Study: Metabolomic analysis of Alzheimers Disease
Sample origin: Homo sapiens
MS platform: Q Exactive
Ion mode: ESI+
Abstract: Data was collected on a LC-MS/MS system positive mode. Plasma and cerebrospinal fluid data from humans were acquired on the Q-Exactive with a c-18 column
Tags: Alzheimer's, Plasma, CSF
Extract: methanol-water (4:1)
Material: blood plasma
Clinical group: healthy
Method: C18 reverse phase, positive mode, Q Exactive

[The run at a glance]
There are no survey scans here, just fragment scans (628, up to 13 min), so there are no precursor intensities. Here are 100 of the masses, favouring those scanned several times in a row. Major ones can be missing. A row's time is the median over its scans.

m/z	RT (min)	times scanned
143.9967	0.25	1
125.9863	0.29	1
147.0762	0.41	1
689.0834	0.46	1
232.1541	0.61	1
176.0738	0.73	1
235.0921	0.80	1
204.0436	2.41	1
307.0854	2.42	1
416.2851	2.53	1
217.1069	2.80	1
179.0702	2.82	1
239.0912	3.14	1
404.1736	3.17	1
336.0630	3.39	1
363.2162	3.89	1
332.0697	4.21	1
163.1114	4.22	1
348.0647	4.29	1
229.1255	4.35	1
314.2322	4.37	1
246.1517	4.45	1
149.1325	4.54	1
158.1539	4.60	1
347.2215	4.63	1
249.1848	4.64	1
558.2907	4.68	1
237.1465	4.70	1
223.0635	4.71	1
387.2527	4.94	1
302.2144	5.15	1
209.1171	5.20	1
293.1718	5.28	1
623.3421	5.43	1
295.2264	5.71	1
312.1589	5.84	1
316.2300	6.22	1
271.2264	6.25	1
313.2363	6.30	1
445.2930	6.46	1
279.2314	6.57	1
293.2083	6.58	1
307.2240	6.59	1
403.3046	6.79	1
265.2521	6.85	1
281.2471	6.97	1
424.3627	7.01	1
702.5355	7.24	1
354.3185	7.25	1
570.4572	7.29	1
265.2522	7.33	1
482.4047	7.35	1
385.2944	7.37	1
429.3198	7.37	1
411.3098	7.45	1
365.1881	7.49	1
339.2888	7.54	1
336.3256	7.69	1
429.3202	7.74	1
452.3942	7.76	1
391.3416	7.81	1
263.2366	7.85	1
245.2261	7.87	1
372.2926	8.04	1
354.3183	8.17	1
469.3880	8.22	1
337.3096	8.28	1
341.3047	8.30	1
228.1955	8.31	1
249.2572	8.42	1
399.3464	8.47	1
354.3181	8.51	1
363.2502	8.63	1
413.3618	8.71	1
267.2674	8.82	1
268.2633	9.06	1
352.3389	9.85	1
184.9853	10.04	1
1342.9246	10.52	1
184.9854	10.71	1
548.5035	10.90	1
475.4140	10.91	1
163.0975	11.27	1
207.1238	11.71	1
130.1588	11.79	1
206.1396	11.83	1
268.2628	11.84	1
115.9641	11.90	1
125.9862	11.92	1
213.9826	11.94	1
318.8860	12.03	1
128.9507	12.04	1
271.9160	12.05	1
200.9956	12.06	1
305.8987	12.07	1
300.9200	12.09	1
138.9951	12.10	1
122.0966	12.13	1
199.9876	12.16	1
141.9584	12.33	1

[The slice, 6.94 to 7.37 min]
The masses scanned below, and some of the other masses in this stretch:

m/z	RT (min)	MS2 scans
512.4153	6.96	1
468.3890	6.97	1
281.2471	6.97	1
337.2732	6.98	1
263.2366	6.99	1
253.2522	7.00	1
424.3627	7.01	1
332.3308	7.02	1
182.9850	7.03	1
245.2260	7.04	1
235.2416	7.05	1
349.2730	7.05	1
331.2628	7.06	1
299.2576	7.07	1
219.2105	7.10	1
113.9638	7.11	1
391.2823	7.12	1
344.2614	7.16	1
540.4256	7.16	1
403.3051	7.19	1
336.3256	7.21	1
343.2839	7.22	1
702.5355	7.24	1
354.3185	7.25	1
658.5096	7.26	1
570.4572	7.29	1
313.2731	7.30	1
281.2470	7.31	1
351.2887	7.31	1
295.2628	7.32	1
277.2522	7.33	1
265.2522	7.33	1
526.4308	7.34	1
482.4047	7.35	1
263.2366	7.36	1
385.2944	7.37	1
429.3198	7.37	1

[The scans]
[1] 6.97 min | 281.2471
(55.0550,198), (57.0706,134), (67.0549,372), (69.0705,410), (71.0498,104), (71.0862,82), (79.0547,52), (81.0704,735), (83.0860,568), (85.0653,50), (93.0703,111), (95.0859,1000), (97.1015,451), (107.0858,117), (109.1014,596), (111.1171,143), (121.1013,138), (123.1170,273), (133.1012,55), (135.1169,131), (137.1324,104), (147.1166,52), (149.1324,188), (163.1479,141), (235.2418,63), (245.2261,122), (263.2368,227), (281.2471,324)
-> Ion formula C18H33O2+; adduct and structure open.
Peak formulas, by exact mass:
281.2471: precursor
263.2368: C18H31O+ loss of H2O
245.2261: C18H29+ loss of 2 H2O
235.2418: C17H31+ loss of CH2O2
163.1479: C12H19+ loss of C6H14O2
149.1324: C11H17+ loss of C7H16O2
147.1166: C11H15+
137.1324: C10H17+ loss of C8H16O2
135.1169: C10H15+ loss of C8H18O2
133.1012: C10H13+
123.1170: C9H15+ loss of C9H18O2
121.1013: C9H13+ loss of C9H20O2
111.1171: C8H15+ loss of C10H18O2
109.1014: C8H13+ loss of C10H20O2
107.0858: C8H11+ loss of C10H22O2
97.1015: C7H13+ loss of C11H20O2
95.0859: C7H11+ loss of C11H22O2
93.0703: C7H9+ loss of C11H24O2
85.0653: C5H9O+ loss of C13H24O
83.0860: C6H11+ loss of C12H22O2
81.0704: C6H9+
79.0547: C6H7+
71.0862: C5H11+
71.0498: C4H7O+
69.0705: C5H9+
67.0549: C5H7+
57.0706: C4H9+
55.0550: C4H7+

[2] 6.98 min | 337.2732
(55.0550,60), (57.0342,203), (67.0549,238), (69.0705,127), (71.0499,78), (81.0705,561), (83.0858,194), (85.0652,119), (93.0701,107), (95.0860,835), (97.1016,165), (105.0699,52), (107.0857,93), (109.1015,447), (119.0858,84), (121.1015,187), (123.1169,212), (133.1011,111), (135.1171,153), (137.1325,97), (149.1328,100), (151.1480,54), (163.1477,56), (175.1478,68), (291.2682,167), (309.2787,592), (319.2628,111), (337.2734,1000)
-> Ion formula C21H37O3+; adduct and structure open.
Peak formulas, by exact mass:
337.2734: precursor
309.2787: C20H37O2+ loss of CO
291.2682: C20H35O+ loss of CH2O2
175.1478: C13H19+ loss of C8H18O3
163.1477: C12H19+ loss of C9H18O3
151.1480: C11H19+ loss of C10H18O3
149.1328: C11H17+ loss of C10H20O3
137.1325: C10H17+
135.1171: C10H15+
133.1011: C10H13+
123.1169: C9H15+
121.1015: C9H13+
119.0858: C9H11+
109.1015: C8H13+
107.0857: C8H11+
105.0699: C8H9+
97.1016: C7H13+
95.0860: C7H11+
93.0701: C7H9+
85.0652: C5H9O+
83.0858: C6H11+
81.0705: C6H9+
71.0499: C4H7O+
69.0705: C5H9+
67.0549: C5H7+
57.0342: C3H5O+
55.0550: C4H7+

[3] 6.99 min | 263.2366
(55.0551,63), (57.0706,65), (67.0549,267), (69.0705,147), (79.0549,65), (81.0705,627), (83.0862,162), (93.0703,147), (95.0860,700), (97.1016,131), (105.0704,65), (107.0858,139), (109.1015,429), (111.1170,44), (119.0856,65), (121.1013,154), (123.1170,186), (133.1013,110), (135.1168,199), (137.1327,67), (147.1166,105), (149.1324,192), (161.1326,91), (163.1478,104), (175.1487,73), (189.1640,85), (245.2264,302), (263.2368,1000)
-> Ion formula C18H31O+; adduct and structure open. Likely class: Fatty Acyls.
Peak formulas, by exact mass:
263.2368: precursor
245.2264: C18H29+ loss of H2O
189.1640: C14H21+ loss of C4H10O
175.1487: C13H19+ loss of C5H12O
163.1478: C12H19+ loss of C6H12O
161.1326: C12H17+ loss of C6H14O
149.1324: C11H17+ loss of C7H14O
147.1166: C11H15+ loss of C7H16O
137.1327: C10H17+ loss of C8H14O
135.1168: C10H15+ loss of C8H16O
133.1013: C10H13+ loss of C8H18O
123.1170: C9H15+ loss of C9H16O
121.1013: C9H13+ loss of C9H18O
119.0856: C9H11+ loss of C9H20O
111.1170: C8H15+ loss of C10H16O
109.1015: C8H13+ loss of C10H18O
107.0858: C8H11+ loss of C10H20O
105.0704: C8H9+ loss of C10H22O
97.1016: C7H13+ loss of C11H18O
95.0860: C7H11+ loss of C11H20O
93.0703: C7H9+ loss of C11H22O
83.0862: C6H11+ loss of C12H20O
81.0705: C6H9+ loss of C12H22O
79.0549: C6H7+ loss of C12H24O
69.0705: C5H9+ loss of C13H22O
67.0549: C5H7+ loss of C13H24O
57.0706: C4H9+
55.0551: C4H7+

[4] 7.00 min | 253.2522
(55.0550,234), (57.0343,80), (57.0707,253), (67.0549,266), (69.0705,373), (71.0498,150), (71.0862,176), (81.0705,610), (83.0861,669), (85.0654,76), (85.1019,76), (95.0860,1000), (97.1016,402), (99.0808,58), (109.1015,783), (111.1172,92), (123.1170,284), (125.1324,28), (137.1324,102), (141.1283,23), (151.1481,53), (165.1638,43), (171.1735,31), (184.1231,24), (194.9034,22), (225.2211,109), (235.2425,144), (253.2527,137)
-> Ion formula C17H33O+; adduct and structure open.
Peak formulas, by exact mass:
253.2527: precursor
235.2425: C17H31+ loss of H2O
225.2211: C15H29O+ loss of C2H4
165.1638: C12H21+ loss of C5H12O
151.1481: C11H19+ loss of C6H14O
137.1324: C10H17+ loss of C7H16O
123.1170: C9H15+ loss of C8H18O
111.1172: C8H15+ loss of C9H18O
109.1015: C8H13+ loss of C9H20O
99.0808: C6H11O+ loss of C11H22
97.1016: C7H13+ loss of C10H20O
95.0860: C7H11+ loss of C10H22O
85.1019: C6H13+ loss of C11H20O
85.0654: C5H9O+ loss of C12H24
83.0861: C6H11+ loss of C11H22O
81.0705: C6H9+ loss of C11H24O
71.0862: C5H11+ loss of C12H22O
71.0498: C4H7O+ loss of C13H26
69.0705: C5H9+ loss of C12H24O
67.0549: C5H7+ loss of C12H26O
57.0707: C4H9+ loss of C13H24O
57.0343: C3H5O+ loss of C14H28
55.0550: C4H7+ loss of C13H26O

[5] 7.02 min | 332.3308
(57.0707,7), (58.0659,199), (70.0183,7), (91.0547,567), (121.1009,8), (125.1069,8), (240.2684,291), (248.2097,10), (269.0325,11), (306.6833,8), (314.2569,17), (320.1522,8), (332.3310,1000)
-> Benzyl-dimethyl-tetradecylammonium, CCCCCCCCCCCCCC[N+](C)(C)Cc1ccccc1 or a close isomer (C23H42N, [M]+).
Peak formulas, by exact mass:
332.3310: precursor
240.2684: C16H34N+ loss of C7H8
91.0547: C7H7+
58.0659: C3H8N+

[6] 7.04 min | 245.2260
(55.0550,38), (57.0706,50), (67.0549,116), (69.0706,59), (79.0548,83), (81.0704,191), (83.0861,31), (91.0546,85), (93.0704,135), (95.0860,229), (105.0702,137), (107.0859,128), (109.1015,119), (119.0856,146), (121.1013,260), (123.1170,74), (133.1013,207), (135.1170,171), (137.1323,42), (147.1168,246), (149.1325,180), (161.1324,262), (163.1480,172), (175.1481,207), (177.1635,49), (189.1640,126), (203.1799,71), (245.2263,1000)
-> Ion formula C18H29+; adduct and structure open.
Peak formulas, by exact mass:
245.2263: precursor
203.1799: C15H23+ loss of C3H6
189.1640: C14H21+ loss of C4H8
177.1635: C13H21+ loss of C5H8
175.1481: C13H19+ loss of C5H10
163.1480: C12H19+ loss of C6H10
161.1324: C12H17+ loss of C6H12
149.1325: C11H17+ loss of C7H12
147.1168: C11H15+ loss of C7H14
137.1323: C10H17+ loss of C8H12
135.1170: C10H15+ loss of C8H14
133.1013: C10H13+ loss of C8H16
123.1170: C9H15+ loss of C9H14
121.1013: C9H13+ loss of C9H16
119.0856: C9H11+ loss of C9H18
109.1015: C8H13+ loss of C10H16
107.0859: C8H11+ loss of C10H18
105.0702: C8H9+ loss of C10H20
95.0860: C7H11+ loss of C11H18
93.0704: C7H9+ loss of C11H20
91.0546: C7H7+ loss of C11H22
83.0861: C6H11+ loss of C12H18
81.0704: C6H9+ loss of C12H20
79.0548: C6H7+ loss of C12H22
69.0706: C5H9+ loss of C13H20
67.0549: C5H7+ loss of C13H22
57.0706: C4H9+ loss of C14H20
55.0550: C4H7+ loss of C14H22

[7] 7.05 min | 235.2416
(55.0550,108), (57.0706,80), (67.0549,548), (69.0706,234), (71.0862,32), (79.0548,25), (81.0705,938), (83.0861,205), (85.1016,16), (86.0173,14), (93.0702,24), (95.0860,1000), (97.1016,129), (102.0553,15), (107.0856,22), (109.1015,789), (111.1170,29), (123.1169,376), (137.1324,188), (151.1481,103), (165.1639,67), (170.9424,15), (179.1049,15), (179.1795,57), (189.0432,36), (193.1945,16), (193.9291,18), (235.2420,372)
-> Ion formula C17H31+; adduct and structure open.
Candidates, with the chance of each:
heptadeca-8,10-dien-7-ol, CCCCCCC=CC=CC(O)CCCCCC as [M+H-H2O]+ 14%
heptadeca-9,11-dien-8-ol, CCCCCC=CC=CC(O)CCCCCCC as [M+H-H2O]+ 14%
heptadeca-7,9-dien-6-ol, CCCCCCCC=CC=CC(O)CCCCC as [M+H-H2O]+ 13%
3Z,6Z,9Z-Heptadecatriene, CCC=CCC=CCC=CCCCCCCC as [M+H]+ 8%
other 51%
Peak formulas, by exact mass:
235.2420: precursor
179.1795: C13H23+ loss of C4H8
165.1639: C12H21+ loss of C5H10
151.1481: C11H19+ loss of C6H12
137.1324: C10H17+ loss of C7H14
123.1169: C9H15+ loss of C8H16
109.1015: C8H13+ loss of C9H18
97.1016: C7H13+ loss of C10H18
95.0860: C7H11+ loss of C10H20
83.0861: C6H11+ loss of C11H20
81.0705: C6H9+ loss of C11H22
69.0706: C5H9+ loss of C12H22
67.0549: C5H7+ loss of C12H24
57.0706: C4H9+ loss of C13H22
55.0550: C4H7+ loss of C13H24

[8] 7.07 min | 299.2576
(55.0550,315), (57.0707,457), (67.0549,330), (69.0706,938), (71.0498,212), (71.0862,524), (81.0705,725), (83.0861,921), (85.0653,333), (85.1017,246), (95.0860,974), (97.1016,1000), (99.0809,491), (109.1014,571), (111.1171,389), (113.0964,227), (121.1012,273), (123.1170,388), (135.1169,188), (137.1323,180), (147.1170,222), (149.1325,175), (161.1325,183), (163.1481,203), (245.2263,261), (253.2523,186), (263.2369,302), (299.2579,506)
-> Ion formula C18H35O3+; adduct and structure open.
Peak formulas, by exact mass:
299.2579: precursor
263.2369: C18H31O+ loss of 2 H2O
253.2523: C17H33O+ loss of CH2O2
245.2263: C18H29+ loss of 3 H2O
163.1481: C12H19+
161.1325: C12H17+
149.1325: C11H17+
147.1170: C11H15+
137.1323: C10H17+ loss of C8H18O3
135.1169: C10H15+
123.1170: C9H15+ loss of C9H20O3
121.1012: C9H13+
113.0964: C7H13O+ loss of C11H22O2
111.1171: C8H15+ loss of C10H20O3
109.1014: C8H13+ loss of C10H22O3
99.0809: C6H11O+
97.1016: C7H13+
95.0860: C7H11+
85.1017: C6H13+
85.0653: C5H9O+
83.0861: C6H11+
81.0705: C6H9+
71.0862: C5H11+
71.0498: C4H7O+
69.0706: C5H9+
67.0549: C5H7+
57.0707: C4H9+
55.0550: C4H7+

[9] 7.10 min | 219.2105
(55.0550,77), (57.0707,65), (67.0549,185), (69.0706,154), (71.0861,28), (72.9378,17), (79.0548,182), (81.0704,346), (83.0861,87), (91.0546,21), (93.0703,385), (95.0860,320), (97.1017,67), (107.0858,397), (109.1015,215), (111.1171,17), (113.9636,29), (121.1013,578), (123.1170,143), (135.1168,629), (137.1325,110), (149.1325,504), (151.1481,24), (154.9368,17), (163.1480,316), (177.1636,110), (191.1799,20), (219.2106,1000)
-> Ion formula C16H27+; adduct and structure open.
Peak formulas, by exact mass:
219.2106: precursor
177.1636: C13H21+ loss of C3H6
163.1480: C12H19+ loss of C4H8
149.1325: C11H17+ loss of C5H10
137.1325: C10H17+ loss of C6H10
135.1168: C10H15+ loss of C6H12
123.1170: C9H15+ loss of C7H12
121.1013: C9H13+ loss of C7H14
109.1015: C8H13+ loss of C8H14
107.0858: C8H11+ loss of C8H16
97.1017: C7H13+ loss of C9H14
95.0860: C7H11+ loss of C9H16
93.0703: C7H9+ loss of C9H18
83.0861: C6H11+ loss of C10H16
81.0704: C6H9+ loss of C10H18
79.0548: C6H7+ loss of C10H20
71.0861: C5H11+ loss of C11H16
69.0706: C5H9+ loss of C11H18
67.0549: C5H7+ loss of C11H20
57.0707: C4H9+ loss of C12H18
55.0550: C4H7+ loss of C12H20

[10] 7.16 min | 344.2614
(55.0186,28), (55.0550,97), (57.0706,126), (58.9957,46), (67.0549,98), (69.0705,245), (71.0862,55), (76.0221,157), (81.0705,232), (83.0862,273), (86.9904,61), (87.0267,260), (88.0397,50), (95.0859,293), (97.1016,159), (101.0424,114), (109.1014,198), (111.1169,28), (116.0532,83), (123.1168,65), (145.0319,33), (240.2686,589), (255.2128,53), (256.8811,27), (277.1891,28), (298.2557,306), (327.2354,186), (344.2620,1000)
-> C19H38NO2S+; most likely C19H37NO2S as [M+H]+. No structure assigned. Likely class: Carboxylic acids and derivatives.
Candidates for C19H37NO2S [M+H]+, with the chance of each:
CCCCCCCCCCCCCCCC1NC(C(=O)O)CS1 (in silico) 21%
other 79%
Peak formulas, by exact mass:
344.2620: precursor
327.2354: C19H35O2S+ loss of NH3
240.2686: C16H34N+ loss of C3H4O2S
145.0319: C6H9O2S+ loss of C13H29N
123.1168: C9H15+
116.0532: C5H10NS+
111.1169: C8H15+
109.1014: C8H13+
101.0424: C5H9S+
97.1016: C7H13+
95.0859: C7H11+
88.0397: C3H6NO2+
87.0267: C4H7S+
86.9904: C3H3OS+
83.0862: C6H11+
81.0705: C6H9+
76.0221: C2H6NS+
71.0862: C5H11+
69.0705: C5H9+
67.0549: C5H7+
58.9957: C2H3S+
57.0706: C4H9+
55.0550: C4H7+
55.0186: C3H3O+

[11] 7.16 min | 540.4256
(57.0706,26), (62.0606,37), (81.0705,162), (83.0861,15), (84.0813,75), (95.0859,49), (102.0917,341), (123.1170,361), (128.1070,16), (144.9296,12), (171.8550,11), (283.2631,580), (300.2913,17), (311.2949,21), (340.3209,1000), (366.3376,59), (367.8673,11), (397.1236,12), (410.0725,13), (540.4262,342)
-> Ion formula C31H58NO6+; adduct and structure open. Likely class: Fatty Acyls.
Peak formulas, by exact mass:
540.4262: precursor
366.3376: C23H44NO2+ loss of C8H14O4
340.3209: C21H42NO2+
283.2631: C18H35O2+
123.1170: C9H15+
102.0917: C5H12NO+
95.0859: C7H11+
84.0813: C5H10N+
81.0705: C6H9+

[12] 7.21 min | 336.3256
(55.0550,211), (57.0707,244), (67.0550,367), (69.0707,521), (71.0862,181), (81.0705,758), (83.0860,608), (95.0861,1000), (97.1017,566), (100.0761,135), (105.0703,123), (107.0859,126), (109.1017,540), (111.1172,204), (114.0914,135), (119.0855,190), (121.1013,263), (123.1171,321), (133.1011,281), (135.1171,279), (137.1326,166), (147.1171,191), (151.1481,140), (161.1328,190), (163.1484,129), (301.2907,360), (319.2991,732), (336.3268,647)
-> C22H42NO+; most likely C22H41NO as [M+H]+. No structure assigned.
Peak formulas, by exact mass:
336.3268: precursor
163.1484: C12H19+ loss of C10H23NO
161.1328: C12H17+
151.1481: C11H19+ loss of C11H23NO
147.1171: C11H15+
137.1326: C10H17+ loss of C12H25NO
135.1171: C10H15+
133.1011: C10H13+
123.1171: C9H15+
121.1013: C9H13+
119.0855: C9H11+
114.0914: C6H12NO+
111.1172: C8H15+
109.1017: C8H13+
107.0859: C8H11+
105.0703: C8H9+
100.0761: C5H10NO+
97.1017: C7H13+
95.0861: C7H11+
83.0860: C6H11+
81.0705: C6H9+
71.0862: C5H11+
69.0707: C5H9+
67.0550: C5H7+
57.0707: C4H9+
55.0550: C4H7+

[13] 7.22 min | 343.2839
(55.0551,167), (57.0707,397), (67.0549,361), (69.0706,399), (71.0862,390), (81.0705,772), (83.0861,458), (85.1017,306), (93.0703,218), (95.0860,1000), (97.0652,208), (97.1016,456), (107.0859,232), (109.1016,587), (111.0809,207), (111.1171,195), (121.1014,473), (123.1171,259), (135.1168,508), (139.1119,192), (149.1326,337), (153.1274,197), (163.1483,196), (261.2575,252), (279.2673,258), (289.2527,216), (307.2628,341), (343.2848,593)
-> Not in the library, but it fragments like 16-hydroxypalmitic acid (O=C(O)CCCCCCCCCCCCCCCO) offset by +70.0419 = +C4H6O. 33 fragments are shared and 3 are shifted. So [M+H]+ of C20H38O4. The link is tentative.
Peak formulas, by exact mass:
343.2848: precursor
289.2527: C20H33O+ loss of 3 H2O
163.1483: C12H19+
153.1274: C10H17O+ loss of C10H22O3
149.1326: C11H17+
139.1119: C9H15O+
135.1168: C10H15+
123.1171: C9H15+
121.1014: C9H13+
111.1171: C8H15+
111.0809: C7H11O+
109.1016: C8H13+
107.0859: C8H11+
97.1016: C7H13+
97.0652: C6H9O+
95.0860: C7H11+
93.0703: C7H9+
85.1017: C6H13+
83.0861: C6H11+
81.0705: C6H9+
71.0862: C5H11+
69.0706: C5H9+
67.0549: C5H7+
57.0707: C4H9+
55.0551: C4H7+

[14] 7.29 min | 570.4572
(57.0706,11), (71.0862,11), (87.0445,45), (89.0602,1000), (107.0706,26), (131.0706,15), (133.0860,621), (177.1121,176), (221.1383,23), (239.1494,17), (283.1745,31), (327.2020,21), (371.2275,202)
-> C29H64NO9+; most likely C29H60O9 as [M+NH4]+. No structure assigned. Likely class: Organooxygen compounds.
Candidates for C29H60O9 [M+NH4]+, with the chance of each:
CCCCCCCCCCCC(C)OCCOCCOCCOCCOCCOCCOCCOCCO 26%
CCCCCCCCCCCCCOCCOCCOCCOCCOCCOCCOCCOCCO 14%
CCCCCCCCCCC(CC)OCCOCCOCCOCCOCCOCCOCCOCCO (in silico) 4%
CCCCCCC(CCCCCC)OCCOCCOCCOCCOCCOCCOCCOCCO (in silico) 3%
other 53%
Peak formulas, by exact mass:
371.2275: C16H35O9+ loss of C13H29N
177.1121: C8H17O4+
133.0860: C6H13O3+
89.0602: C4H9O2+
87.0445: C4H7O2+

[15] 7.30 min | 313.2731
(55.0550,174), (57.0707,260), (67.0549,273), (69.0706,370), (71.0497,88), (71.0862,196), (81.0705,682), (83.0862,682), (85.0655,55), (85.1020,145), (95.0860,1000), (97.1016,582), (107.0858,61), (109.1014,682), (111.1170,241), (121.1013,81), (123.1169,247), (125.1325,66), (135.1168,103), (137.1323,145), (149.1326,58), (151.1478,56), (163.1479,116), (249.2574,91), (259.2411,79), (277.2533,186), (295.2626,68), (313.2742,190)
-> C19H37O3+; most likely C19H36O3 as [M+H]+. No structure assigned. Likely class: Fatty Acyls.
Peak formulas, by exact mass:
313.2742: precursor
277.2533: C19H33O+ loss of 2 H2O
249.2574: C18H33+ loss of CH2O2 + H2O
163.1479: C12H19+
151.1478: C11H19+ loss of C8H18O3
149.1326: C11H17+
137.1323: C10H17+ loss of C9H20O3
135.1168: C10H15+
125.1325: C9H17+ loss of C10H20O3
123.1169: C9H15+ loss of C10H22O3
121.1013: C9H13+
111.1170: C8H15+
109.1014: C8H13+
107.0858: C8H11+
97.1016: C7H13+
95.0860: C7H11+
85.1020: C6H13+
85.0655: C5H9O+
83.0862: C6H11+
81.0705: C6H9+
71.0862: C5H11+
71.0497: C4H7O+
69.0706: C5H9+
67.0549: C5H7+
57.0707: C4H9+
55.0550: C4H7+

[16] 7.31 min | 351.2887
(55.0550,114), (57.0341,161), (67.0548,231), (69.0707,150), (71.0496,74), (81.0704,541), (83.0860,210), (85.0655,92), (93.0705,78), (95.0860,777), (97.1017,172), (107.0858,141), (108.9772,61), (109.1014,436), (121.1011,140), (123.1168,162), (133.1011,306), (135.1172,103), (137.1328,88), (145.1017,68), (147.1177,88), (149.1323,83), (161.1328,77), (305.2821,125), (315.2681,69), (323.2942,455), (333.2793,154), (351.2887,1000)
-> Ion formula C22H39O3+; adduct and structure open.
Peak formulas, by exact mass:
351.2887: precursor
333.2793: C22H37O2+ loss of H2O
315.2681: C22H35O+ loss of 2 H2O
161.1328: C12H17+ loss of C10H22O3
149.1323: C11H17+
147.1177: C11H15+
145.1017: C11H13+
137.1328: C10H17+
135.1172: C10H15+
133.1011: C10H13+
123.1168: C9H15+
121.1011: C9H13+
109.1014: C8H13+
107.0858: C8H11+
97.1017: C7H13+
95.0860: C7H11+
93.0705: C7H9+
85.0655: C5H9O+
83.0860: C6H11+
81.0704: C6H9+
71.0496: C4H7O+
69.0707: C5H9+
67.0548: C5H7+
57.0341: C3H5O+
55.0550: C4H7+

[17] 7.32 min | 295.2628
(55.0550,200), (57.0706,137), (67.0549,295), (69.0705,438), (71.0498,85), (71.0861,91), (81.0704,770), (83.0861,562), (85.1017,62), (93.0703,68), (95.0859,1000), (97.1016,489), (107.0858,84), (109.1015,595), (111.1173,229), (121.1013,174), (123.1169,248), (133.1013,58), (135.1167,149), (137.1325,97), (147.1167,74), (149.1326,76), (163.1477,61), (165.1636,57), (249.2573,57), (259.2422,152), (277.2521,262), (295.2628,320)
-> Comes out with scan 15, and together they fit one molecule, C19H36O3, as [M+H]+ there and [M+H-H2O]+ here. That would make the ion C19H35O2+.
Peak formulas, by exact mass:
295.2628: precursor
259.2422: C19H31+ loss of 2 H2O
249.2573: C18H33+ loss of CH2O2
165.1636: C12H21+ loss of C7H14O2
163.1477: C12H19+ loss of C7H16O2
149.1326: C11H17+ loss of C8H18O2
147.1167: C11H15+
137.1325: C10H17+ loss of C9H18O2
135.1167: C10H15+ loss of C9H20O2
133.1013: C10H13+
123.1169: C9H15+ loss of C10H20O2
121.1013: C9H13+ loss of C10H22O2
111.1173: C8H15+ loss of C11H20O2
109.1015: C8H13+ loss of C11H22O2
107.0858: C8H11+ loss of C11H24O2
97.1016: C7H13+ loss of C12H22O2
95.0859: C7H11+
93.0703: C7H9+
85.1017: C6H13+
83.0861: C6H11+
81.0704: C6H9+
71.0861: C5H11+
71.0498: C4H7O+
69.0705: C5H9+
67.0549: C5H7+
57.0706: C4H9+
55.0550: C4H7+

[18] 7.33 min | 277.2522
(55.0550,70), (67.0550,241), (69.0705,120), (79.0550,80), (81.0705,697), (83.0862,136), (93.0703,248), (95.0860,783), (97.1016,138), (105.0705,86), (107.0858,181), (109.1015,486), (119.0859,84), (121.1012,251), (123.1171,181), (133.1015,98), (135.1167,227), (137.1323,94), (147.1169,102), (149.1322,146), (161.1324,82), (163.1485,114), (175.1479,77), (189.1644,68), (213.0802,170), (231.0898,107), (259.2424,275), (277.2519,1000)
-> Elutes with scan 15, and the two masses fit one molecule, C19H36O3, as [M+H]+ there and [M+H-2H2O]+ here. That would make the ion C19H33O+.
Peak formulas, by exact mass:
277.2519: precursor
259.2424: C19H31+ loss of H2O
189.1644: C14H21+ loss of C5H12O
175.1479: C13H19+ loss of C6H14O
163.1485: C12H19+ loss of C7H14O
161.1324: C12H17+ loss of C7H16O
149.1322: C11H17+ loss of C8H16O
147.1169: C11H15+ loss of C8H18O
137.1323: C10H17+ loss of C9H16O
135.1167: C10H15+ loss of C9H18O
133.1015: C10H13+ loss of C9H20O
123.1171: C9H15+ loss of C10H18O
121.1012: C9H13+ loss of C10H20O
119.0859: C9H11+ loss of C10H22O
109.1015: C8H13+ loss of C11H20O
107.0858: C8H11+ loss of C11H22O
105.0705: C8H9+ loss of C11H24O
97.1016: C7H13+ loss of C12H20O
95.0860: C7H11+ loss of C12H22O
93.0703: C7H9+ loss of C12H24O
83.0862: C6H11+ loss of C13H22O
81.0705: C6H9+ loss of C13H24O
79.0550: C6H7+ loss of C13H26O
69.0705: C5H9+
67.0550: C5H7+
55.0550: C4H7+

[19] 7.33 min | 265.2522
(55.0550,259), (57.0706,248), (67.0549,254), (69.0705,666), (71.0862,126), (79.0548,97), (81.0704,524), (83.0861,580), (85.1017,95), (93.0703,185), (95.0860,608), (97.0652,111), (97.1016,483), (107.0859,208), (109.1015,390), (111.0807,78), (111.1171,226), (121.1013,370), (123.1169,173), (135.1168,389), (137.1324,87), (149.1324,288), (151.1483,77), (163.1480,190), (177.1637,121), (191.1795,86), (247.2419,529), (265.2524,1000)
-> C18H33O+; most likely C18H34O2 as [M+H-H2O]+. No structure assigned. Likely class: Fatty Acyls.
Peak formulas, by exact mass:
265.2524: precursor
247.2419: C18H31+ loss of H2O
191.1795: C14H23+ loss of C4H10O
177.1637: C13H21+ loss of C5H12O
163.1480: C12H19+ loss of C6H14O
151.1483: C11H19+ loss of C7H14O
149.1324: C11H17+ loss of C7H16O
137.1324: C10H17+ loss of C8H16O
135.1168: C10H15+ loss of C8H18O
123.1169: C9H15+ loss of C9H18O
121.1013: C9H13+ loss of C9H20O
111.1171: C8H15+ loss of C10H18O
111.0807: C7H11O+ loss of C11H22
109.1015: C8H13+ loss of C10H20O
107.0859: C8H11+ loss of C10H22O
97.1016: C7H13+ loss of C11H20O
97.0652: C6H9O+ loss of C12H24
95.0860: C7H11+ loss of C11H22O
93.0703: C7H9+ loss of C11H24O
85.1017: C6H13+ loss of C12H20O
83.0861: C6H11+ loss of C12H22O
81.0704: C6H9+ loss of C12H24O
79.0548: C6H7+ loss of C12H26O
71.0862: C5H11+ loss of C13H22O
69.0705: C5H9+ loss of C13H24O
67.0549: C5H7+ loss of C13H26O
57.0706: C4H9+
55.0550: C4H7+

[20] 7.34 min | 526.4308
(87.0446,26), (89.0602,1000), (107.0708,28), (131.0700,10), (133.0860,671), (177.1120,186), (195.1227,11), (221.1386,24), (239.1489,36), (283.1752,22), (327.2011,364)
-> C27H60NO8+; most likely C27H56O8 as [M+NH4]+. No structure assigned. Likely class: Organooxygen compounds.
Candidates for C27H56O8 [M+NH4]+, with the chance of each:
CCCCCCCCCCCCCOCCOCCOCCOCCOCCOCCOCCO 19%
CCCCCCCCCCCC(C)OCCOCCOCCOCCOCCOCCOCCO (in silico) 10%
other 71%

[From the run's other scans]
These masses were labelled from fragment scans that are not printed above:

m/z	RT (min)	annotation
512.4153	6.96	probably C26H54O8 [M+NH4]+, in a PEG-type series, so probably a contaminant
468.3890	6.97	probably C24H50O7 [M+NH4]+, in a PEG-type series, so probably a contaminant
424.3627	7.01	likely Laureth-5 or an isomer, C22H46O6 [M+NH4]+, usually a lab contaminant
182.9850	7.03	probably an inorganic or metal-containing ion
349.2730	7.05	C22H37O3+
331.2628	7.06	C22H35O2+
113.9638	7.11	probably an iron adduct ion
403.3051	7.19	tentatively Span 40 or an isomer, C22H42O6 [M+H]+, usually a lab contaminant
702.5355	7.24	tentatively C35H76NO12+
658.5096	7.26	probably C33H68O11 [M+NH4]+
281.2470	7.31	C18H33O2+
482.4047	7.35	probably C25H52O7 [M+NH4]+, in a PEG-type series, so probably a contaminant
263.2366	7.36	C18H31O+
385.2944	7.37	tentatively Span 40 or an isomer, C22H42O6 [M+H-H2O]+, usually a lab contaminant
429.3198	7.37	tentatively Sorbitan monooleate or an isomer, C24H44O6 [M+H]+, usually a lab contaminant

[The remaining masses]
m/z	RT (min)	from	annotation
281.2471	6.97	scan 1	C18H33O2+
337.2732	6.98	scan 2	C21H37O3+
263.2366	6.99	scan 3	C18H31O+
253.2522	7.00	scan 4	C17H33O+
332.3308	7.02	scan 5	Benzyl-dimethyl-tetradecylammonium or an isomer, C23H42N [M]+, usually a lab contaminant
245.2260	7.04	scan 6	C18H29+
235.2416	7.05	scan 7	C17H31+
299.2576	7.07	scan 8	C18H35O3+
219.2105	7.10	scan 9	C16H27+
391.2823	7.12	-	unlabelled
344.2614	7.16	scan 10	probably C19H37NO2S [M+H]+
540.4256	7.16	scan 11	C31H58NO6+
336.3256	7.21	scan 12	probably C22H41NO [M+H]+
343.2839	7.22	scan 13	probably C20H38O4 [M+H]+
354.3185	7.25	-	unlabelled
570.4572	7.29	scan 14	probably C29H60O9 [M+NH4]+, in a PEG-type series, so probably a contaminant
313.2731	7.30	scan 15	probably C19H36O3 [M+H]+
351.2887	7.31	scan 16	C22H39O3+
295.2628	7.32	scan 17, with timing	probably [M+H-H2O]+ of the molecule that gives 313.2731 (C19H36O3)
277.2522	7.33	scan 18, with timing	probably [M+H-2H2O]+ of the molecule that gives 313.2731 (C19H36O3)
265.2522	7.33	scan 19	probably C18H34O2 [M+H-H2O]+
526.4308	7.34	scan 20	probably C27H56O8 [M+NH4]+, in a PEG-type series, so probably a contaminant

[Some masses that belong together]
- At 7.30 min, 3 masses probably come from one molecule, C19H36O3: 313.2731 [M+H]+, 295.2628 [M+H-H2O]+ and 277.2522 [M+H-2H2O]+.